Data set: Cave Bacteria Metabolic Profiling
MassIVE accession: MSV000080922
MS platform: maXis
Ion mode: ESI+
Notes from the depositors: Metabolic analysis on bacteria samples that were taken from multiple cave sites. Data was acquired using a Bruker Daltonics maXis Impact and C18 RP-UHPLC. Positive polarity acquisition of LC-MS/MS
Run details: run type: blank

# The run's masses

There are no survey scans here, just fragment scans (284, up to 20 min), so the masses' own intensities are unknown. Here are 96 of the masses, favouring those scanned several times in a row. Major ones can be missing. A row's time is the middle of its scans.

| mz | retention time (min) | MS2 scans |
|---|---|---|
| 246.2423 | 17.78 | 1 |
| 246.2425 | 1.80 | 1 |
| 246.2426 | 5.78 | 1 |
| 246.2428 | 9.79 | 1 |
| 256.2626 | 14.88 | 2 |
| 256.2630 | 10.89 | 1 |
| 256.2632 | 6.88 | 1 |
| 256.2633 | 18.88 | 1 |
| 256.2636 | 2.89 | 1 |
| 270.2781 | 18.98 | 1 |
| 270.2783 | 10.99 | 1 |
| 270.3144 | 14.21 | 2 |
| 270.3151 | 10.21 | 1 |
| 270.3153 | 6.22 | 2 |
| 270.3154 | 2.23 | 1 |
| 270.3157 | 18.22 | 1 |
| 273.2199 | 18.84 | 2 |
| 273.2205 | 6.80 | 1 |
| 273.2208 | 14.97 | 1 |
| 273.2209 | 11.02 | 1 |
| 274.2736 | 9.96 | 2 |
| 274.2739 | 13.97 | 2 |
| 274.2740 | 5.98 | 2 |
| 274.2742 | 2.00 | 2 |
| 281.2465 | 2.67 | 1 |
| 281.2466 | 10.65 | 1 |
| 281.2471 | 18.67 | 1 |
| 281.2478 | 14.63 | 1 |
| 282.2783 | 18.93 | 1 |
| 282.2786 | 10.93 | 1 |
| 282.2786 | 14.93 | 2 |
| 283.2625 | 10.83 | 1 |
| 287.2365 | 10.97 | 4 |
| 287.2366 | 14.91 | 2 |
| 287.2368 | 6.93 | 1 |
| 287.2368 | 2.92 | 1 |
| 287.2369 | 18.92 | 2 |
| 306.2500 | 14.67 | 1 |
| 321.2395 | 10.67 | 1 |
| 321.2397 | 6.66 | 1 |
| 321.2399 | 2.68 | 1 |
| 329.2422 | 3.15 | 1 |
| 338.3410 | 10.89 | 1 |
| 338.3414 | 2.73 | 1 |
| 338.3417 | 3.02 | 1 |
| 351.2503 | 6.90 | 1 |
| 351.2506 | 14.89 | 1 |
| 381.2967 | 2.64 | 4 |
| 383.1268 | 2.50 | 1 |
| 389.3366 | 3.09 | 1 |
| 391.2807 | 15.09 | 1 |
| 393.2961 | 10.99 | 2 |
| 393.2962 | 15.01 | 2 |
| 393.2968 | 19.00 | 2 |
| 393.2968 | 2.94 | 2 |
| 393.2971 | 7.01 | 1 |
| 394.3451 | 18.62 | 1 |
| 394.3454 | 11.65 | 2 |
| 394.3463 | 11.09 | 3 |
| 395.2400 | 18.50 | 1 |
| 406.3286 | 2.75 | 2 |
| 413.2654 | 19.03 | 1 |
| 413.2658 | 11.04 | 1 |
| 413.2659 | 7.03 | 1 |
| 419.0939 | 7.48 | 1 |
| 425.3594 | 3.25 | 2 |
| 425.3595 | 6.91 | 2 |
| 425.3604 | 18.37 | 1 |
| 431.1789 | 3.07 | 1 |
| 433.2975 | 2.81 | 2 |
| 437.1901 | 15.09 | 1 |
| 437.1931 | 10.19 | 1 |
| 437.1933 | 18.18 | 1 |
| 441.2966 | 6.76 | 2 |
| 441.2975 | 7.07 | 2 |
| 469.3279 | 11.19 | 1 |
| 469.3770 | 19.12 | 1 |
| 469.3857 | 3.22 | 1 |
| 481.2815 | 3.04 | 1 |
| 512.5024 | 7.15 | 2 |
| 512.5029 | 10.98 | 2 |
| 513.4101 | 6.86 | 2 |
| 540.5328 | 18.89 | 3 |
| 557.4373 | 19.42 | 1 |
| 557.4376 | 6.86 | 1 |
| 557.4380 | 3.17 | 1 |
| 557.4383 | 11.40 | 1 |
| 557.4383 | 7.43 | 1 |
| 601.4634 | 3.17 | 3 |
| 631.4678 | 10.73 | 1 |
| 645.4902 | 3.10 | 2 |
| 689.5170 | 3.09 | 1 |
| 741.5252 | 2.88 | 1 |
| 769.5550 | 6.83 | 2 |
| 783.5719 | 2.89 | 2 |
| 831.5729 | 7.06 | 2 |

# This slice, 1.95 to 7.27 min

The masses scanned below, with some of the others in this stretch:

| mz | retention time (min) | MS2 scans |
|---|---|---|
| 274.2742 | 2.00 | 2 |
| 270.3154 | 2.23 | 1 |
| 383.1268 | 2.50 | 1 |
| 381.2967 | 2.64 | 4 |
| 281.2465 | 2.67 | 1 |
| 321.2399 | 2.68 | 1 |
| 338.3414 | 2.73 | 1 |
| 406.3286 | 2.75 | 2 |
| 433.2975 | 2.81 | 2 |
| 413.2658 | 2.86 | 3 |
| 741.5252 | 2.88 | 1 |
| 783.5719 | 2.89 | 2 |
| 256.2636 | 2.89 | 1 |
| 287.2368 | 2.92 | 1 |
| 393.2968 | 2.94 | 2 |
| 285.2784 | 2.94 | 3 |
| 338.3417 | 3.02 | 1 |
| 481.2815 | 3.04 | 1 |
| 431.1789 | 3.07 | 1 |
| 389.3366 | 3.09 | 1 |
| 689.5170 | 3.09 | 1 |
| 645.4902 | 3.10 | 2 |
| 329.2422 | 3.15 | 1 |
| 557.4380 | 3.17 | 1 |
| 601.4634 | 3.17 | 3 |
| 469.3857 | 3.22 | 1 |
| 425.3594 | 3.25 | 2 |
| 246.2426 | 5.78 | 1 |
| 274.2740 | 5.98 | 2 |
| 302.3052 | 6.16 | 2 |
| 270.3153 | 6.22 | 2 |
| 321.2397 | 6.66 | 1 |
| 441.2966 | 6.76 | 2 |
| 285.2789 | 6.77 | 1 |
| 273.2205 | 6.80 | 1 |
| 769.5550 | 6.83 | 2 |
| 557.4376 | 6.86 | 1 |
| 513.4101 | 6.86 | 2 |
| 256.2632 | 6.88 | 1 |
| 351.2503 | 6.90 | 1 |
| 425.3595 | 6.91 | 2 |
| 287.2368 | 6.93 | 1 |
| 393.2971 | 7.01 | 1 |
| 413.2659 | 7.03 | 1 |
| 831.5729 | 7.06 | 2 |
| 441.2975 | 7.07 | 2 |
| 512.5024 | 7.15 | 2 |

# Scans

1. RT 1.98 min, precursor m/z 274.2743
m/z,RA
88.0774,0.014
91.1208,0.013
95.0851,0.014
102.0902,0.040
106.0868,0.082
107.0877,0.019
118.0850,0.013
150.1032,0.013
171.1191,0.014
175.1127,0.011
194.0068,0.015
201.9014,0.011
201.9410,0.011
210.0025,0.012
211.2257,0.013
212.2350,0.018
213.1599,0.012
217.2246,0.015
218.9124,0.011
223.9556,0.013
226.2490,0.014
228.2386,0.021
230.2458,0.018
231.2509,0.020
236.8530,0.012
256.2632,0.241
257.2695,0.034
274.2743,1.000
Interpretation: Likely formula C16H35NO2 ([M+H]+, ion C16H36NO2+).
Peak assignments:
  274.2743 C16H36NO2+ (precursor)
  256.2632 C16H34NO+ (loss of H2O)
  230.2458 C14H32NO+ (loss of C2H4O)
  212.2350 C14H30N+ (loss of C2H6O2)
  118.0850 C5H12NO2+
  106.0868 C4H12NO2+
  102.0902 C5H12NO+
  95.0851 C7H11+
  88.0774 C4H10NO+
Ranked candidates:
  Palmitic acid, CCCCCCCCCCCCCCCC(=O)O as [M+NH4]+: 0.08
  Lauryldiethanolamine, CCCCCCCCCCCCN(CCO)CCO as [M+H]+: 0.07
  other: 0.85

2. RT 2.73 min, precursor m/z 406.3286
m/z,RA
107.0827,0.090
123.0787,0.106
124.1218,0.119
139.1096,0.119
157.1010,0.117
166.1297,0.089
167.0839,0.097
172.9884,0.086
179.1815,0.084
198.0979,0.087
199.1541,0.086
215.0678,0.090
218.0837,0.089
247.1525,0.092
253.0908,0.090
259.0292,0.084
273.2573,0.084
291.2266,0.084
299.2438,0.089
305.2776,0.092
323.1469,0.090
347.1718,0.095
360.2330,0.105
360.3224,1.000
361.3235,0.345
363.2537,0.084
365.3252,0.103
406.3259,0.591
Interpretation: Losses from the precursor: CH2O2 to 360.3224. No formula scored well. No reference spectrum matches.

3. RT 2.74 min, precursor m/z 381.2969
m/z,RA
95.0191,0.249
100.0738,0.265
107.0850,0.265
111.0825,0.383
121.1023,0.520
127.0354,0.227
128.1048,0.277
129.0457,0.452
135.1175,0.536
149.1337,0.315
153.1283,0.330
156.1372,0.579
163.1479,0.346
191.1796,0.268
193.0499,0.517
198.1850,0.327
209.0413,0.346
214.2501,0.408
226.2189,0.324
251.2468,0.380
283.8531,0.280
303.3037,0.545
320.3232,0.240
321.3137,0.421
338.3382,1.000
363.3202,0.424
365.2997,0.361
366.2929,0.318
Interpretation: Fragments with one fitting formula: 149.1337 C11H17+, 135.1175 C10H15+, 121.1023 C9H13+. No formula scored well. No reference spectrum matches.

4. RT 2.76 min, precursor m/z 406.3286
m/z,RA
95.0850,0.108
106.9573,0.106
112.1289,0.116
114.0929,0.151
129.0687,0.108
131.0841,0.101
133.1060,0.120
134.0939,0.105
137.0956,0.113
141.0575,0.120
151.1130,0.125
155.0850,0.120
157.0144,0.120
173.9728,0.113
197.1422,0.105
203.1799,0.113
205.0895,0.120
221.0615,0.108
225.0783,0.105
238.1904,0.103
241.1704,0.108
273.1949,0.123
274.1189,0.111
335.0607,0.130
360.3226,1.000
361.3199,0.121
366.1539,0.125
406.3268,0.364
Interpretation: Losses from the precursor: CH2O2 to 360.3226. Formula candidates: C25H44NO3+ 0.39; C20H44N3O5+ 0.36. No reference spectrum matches.

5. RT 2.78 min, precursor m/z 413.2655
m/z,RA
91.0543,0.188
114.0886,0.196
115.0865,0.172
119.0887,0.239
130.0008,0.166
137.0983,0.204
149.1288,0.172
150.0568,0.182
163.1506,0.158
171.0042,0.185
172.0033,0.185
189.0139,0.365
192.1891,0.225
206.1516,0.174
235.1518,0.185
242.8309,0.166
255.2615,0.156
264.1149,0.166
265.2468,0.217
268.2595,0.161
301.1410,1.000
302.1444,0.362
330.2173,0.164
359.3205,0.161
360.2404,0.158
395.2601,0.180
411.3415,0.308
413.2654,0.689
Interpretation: Ion formula probably C24H38NaO4+.

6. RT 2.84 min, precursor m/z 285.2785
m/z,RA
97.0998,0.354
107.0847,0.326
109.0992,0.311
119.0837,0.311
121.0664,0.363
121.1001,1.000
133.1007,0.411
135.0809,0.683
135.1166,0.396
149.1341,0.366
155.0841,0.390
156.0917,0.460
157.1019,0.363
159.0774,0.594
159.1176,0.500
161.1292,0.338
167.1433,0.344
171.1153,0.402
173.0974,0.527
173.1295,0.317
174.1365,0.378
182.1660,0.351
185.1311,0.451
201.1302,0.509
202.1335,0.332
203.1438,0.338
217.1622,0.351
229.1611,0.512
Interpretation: Fragments with one fitting formula: 97.0998 C7H13+. No formula scored well. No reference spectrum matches.

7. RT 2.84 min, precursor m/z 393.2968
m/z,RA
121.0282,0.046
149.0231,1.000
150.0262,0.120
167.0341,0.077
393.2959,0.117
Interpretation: Likely formula C22H42O4 ([M+Na]+, ion C22H42NaO4+).

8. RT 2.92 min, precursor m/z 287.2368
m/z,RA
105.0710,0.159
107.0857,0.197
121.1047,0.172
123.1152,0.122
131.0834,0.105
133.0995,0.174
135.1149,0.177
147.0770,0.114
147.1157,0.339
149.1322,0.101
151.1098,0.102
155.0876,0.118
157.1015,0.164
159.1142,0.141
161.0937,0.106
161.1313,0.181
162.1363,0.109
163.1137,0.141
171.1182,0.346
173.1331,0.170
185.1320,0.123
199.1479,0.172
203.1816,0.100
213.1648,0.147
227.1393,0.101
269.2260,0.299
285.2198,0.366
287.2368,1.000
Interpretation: The ion is C20H31O+.
Peak assignments:
  287.2368 C20H31O+ (precursor)
  269.2260 C20H29+ (loss of H2O)
  213.1648 C16H21+ (loss of C4H10O)
  203.1816 C15H23+ (loss of C5H8O)
  199.1479 C15H19+ (loss of C5H12O)
  185.1320 C14H17+
  173.1331 C13H17+
  171.1182 C13H15+
  163.1137 C11H15O+
  161.1313 C12H17+
  157.1015 C12H13+
  149.1322 C11H17+
  147.1157 C11H15+
  133.0995 C10H13+
  123.1152 C9H15+
  107.0857 C8H11+
  105.0710 C8H9+

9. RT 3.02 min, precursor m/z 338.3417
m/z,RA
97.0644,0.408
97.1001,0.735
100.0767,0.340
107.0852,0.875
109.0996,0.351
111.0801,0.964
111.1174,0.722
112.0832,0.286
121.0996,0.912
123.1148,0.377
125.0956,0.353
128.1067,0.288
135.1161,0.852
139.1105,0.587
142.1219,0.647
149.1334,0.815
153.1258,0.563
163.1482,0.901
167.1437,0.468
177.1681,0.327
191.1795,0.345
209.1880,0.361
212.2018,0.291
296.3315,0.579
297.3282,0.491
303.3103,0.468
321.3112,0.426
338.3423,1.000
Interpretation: A weak lead: FA 22:1 amide, C22H43NO, [M+H]+.
Peak assignments:
  338.3423 C22H44NO+ (precursor)
  296.3315 C20H42N+ (loss of C2H2O)
  212.2018 C13H26NO+
  209.1880 C14H25O+
  167.1437 C11H19O+
  163.1482 C12H19+
  153.1258 C10H17O+
  149.1334 C11H17+
  142.1219 C8H16NO+
  139.1105 C9H15O+
  135.1161 C10H15+
  128.1067 C7H14NO+
  125.0956 C8H13O+
  121.0996 C9H13+
  111.1174 C8H15+
  111.0801 C7H11O+
  109.0996 C8H13+
  107.0852 C8H11+
  100.0767 C5H10NO+
  97.1001 C7H13+
  97.0644 C6H9O+

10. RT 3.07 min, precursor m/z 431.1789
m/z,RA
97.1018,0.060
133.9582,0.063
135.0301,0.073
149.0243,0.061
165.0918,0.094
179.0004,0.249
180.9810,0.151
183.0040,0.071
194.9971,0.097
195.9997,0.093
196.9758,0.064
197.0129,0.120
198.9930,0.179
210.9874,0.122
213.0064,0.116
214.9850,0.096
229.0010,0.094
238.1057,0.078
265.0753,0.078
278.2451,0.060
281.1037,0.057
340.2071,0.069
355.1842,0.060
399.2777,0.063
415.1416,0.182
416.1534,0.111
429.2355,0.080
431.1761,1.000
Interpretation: Fragments with one fitting formula: 97.1018 C7H13+. No formula scored well. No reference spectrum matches.

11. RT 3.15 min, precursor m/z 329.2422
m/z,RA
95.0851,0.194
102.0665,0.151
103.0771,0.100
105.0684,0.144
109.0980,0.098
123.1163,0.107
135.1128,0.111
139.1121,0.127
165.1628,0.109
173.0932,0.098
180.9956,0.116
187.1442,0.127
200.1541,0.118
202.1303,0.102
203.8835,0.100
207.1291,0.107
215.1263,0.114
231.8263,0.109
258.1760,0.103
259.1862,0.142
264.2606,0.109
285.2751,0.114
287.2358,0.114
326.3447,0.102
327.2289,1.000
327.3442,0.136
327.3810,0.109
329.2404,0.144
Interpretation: Fragments with one fitting formula: 103.0771 C5H11O2+. Formula candidates: C17H33N2O4+ 0.26. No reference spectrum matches.

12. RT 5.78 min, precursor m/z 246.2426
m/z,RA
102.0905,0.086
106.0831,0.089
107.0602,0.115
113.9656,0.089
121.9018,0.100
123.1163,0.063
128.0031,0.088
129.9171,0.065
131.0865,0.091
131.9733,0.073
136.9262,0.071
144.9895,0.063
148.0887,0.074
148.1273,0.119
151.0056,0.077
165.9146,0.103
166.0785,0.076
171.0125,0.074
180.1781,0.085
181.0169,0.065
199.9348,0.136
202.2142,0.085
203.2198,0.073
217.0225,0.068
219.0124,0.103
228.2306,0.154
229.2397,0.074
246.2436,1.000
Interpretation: Ion formula probably C14H32NO2+.

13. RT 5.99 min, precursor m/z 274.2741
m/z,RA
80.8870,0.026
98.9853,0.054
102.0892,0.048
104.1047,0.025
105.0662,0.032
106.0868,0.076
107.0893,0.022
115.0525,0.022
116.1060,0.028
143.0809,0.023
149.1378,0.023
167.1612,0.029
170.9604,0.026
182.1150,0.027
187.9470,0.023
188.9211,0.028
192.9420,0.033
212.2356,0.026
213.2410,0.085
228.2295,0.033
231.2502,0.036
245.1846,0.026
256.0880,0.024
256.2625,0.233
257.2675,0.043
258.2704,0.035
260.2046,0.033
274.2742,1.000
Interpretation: Ion formula probably C16H36NO2+.

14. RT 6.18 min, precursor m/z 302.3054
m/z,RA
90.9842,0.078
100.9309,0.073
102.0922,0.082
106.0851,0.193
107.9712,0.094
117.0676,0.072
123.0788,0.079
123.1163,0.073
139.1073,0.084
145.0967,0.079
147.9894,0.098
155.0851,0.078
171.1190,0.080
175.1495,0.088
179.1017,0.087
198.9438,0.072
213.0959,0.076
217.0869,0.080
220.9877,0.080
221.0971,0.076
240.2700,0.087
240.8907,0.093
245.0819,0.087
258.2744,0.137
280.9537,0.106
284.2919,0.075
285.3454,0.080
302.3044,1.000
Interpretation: Ion formula probably C18H40NO2+.

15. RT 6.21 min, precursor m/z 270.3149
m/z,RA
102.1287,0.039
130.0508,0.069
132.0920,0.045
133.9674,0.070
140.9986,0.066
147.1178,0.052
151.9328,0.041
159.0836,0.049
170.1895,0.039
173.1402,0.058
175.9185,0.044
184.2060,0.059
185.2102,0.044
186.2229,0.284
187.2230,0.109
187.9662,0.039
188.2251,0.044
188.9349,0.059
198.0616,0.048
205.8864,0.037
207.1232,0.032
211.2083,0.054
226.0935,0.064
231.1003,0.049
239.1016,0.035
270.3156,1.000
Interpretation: Ion formula probably C18H40N+.

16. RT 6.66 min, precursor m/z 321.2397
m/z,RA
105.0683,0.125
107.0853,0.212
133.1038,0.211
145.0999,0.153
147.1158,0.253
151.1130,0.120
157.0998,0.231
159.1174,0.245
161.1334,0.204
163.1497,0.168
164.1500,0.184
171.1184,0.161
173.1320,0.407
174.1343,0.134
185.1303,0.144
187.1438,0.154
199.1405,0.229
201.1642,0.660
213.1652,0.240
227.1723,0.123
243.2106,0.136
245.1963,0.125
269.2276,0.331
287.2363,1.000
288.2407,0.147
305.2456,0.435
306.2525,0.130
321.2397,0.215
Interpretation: Fragments with one fitting formula: 163.1497 C12H19+. Formula candidates: C20H33O3+ 0.27. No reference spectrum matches.

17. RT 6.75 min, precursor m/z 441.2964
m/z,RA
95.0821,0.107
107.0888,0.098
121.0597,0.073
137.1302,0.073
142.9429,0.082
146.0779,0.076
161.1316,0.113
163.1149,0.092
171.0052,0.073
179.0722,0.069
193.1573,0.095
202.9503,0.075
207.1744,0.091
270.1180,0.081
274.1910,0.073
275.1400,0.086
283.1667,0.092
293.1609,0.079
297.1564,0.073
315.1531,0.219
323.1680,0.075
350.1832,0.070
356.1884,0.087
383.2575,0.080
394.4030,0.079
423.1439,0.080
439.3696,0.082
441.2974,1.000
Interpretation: Ion formula probably C26H42NaO4+. This spectrum alone may not be enough to confirm it.

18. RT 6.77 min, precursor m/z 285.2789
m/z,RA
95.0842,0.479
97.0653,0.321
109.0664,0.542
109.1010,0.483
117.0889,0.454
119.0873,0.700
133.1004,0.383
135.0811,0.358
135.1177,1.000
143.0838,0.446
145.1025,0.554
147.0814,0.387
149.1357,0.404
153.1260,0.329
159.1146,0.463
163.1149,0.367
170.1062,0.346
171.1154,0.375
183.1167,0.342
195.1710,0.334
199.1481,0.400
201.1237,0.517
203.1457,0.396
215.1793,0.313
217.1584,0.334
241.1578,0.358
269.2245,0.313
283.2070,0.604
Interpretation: Ion formula probably C18H37O2+. Much of the strong signal is not assigned to this ion.

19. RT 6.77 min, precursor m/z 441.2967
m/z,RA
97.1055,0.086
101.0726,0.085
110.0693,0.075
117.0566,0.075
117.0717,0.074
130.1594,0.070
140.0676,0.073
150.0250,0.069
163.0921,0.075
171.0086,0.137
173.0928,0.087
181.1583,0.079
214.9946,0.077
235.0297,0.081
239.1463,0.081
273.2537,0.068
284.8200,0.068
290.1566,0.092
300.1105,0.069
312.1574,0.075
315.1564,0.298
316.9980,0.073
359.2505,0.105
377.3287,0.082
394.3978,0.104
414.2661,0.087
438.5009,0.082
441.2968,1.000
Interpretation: Fragments with one fitting formula: 130.1594 C8H20N+, 101.0726 C4H9N2O+. No formula scored well. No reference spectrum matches.

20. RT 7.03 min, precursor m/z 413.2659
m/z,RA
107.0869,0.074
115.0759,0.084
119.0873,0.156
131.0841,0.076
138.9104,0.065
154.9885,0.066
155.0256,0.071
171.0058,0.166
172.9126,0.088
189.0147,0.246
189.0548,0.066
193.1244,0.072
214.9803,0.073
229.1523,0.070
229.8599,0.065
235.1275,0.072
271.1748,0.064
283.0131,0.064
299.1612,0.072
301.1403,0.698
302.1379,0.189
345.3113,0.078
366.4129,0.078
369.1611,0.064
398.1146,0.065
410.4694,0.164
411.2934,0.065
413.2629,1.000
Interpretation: [M+Na]+ of C24H38O4; a weak lead is Diisooctyl phthalate, CC(C)CCCCCOC(=O)c1ccccc1C(=O)OCCCCCC(C)C or something close to it. Likely class: Benzene and substituted derivatives.
Peak assignments:
  413.2629 C24H38NaO4+ (precursor)
  301.1403 C16H22NaO4+
  299.1612 C17H24NaO3+
  193.1244 C12H17O2+
  189.0548 C11H9O3+
  189.0147 C8H6NaO4+
  119.0873 C9H11+
  115.0759 C6H11O2+
  107.0869 C8H11+

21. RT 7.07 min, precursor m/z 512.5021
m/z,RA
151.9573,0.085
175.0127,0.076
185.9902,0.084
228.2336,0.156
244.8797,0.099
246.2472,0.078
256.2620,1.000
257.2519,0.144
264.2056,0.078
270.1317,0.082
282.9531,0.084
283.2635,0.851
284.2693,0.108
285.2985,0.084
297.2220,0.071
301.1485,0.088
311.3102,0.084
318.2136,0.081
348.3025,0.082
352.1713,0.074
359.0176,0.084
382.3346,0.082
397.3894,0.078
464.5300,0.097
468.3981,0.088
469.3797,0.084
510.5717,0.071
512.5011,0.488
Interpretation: Ion formula probably C32H66NO3+.
Peak assignments:
  512.5011 C32H66NO3+ (precursor)
  283.2635 C18H35O2+
  256.2620 C16H34NO+
  228.2336 C14H30NO+

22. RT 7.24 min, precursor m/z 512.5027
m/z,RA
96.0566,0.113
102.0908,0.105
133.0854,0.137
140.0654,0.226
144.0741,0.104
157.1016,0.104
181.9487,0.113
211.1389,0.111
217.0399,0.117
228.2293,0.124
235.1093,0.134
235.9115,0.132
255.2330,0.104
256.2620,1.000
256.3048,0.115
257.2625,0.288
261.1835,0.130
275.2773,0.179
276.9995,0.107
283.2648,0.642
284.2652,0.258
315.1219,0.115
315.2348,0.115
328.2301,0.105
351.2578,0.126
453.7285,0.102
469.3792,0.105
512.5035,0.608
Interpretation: Ion formula probably C32H66NO3+.

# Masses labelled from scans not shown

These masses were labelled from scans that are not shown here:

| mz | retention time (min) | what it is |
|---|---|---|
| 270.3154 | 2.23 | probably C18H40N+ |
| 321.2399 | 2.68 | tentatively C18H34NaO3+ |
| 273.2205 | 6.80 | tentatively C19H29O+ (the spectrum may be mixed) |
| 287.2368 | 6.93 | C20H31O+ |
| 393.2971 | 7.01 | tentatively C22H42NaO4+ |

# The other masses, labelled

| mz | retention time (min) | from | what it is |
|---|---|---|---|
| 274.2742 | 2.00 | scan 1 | probably C16H35NO2 [M+H]+ |
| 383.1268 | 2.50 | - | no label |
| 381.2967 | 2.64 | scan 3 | no label |
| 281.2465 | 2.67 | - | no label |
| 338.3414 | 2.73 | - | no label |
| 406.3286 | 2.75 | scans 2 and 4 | no label |
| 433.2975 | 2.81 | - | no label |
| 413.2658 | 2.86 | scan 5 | tentatively C24H38NaO4+ |
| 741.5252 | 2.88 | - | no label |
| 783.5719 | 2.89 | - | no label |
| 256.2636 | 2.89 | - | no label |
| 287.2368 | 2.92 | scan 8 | C20H31O+ |
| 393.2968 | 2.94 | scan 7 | probably C22H42O4 [M+Na]+ |
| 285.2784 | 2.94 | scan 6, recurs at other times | no label (perhaps background, or a peak's tail) |
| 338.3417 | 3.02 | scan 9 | tentatively FA 22:1 amide, C22H43NO [M+H]+, usually a lab contaminant |
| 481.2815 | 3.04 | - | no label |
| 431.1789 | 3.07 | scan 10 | no label |
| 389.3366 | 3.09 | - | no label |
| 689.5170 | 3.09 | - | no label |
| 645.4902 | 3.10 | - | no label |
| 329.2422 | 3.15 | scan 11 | no label |
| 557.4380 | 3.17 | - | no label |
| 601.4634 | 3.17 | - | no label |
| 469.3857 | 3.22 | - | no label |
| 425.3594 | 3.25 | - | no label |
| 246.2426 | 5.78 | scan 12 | tentatively C14H32NO2+ |
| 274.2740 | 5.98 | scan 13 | tentatively C16H36NO2+ |
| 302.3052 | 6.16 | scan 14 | tentatively C18H40NO2+ |
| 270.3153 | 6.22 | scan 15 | tentatively C18H40N+ |
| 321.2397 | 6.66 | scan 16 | no label |
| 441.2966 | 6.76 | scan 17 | tentatively C26H42NaO4+ |
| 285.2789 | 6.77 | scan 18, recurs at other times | tentatively C18H37O2+ (the spectrum may be mixed) (perhaps background, or a peak's tail) |
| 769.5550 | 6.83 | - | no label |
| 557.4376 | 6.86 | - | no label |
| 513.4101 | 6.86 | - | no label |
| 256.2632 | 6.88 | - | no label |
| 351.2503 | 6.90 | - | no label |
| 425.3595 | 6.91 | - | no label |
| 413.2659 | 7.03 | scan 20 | tentatively Diisooctyl phthalate or an isomer, C24H38O4 [M+Na]+, usually a lab contaminant |
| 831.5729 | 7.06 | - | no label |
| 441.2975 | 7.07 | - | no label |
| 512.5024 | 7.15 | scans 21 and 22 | tentatively C32H66NO3+ |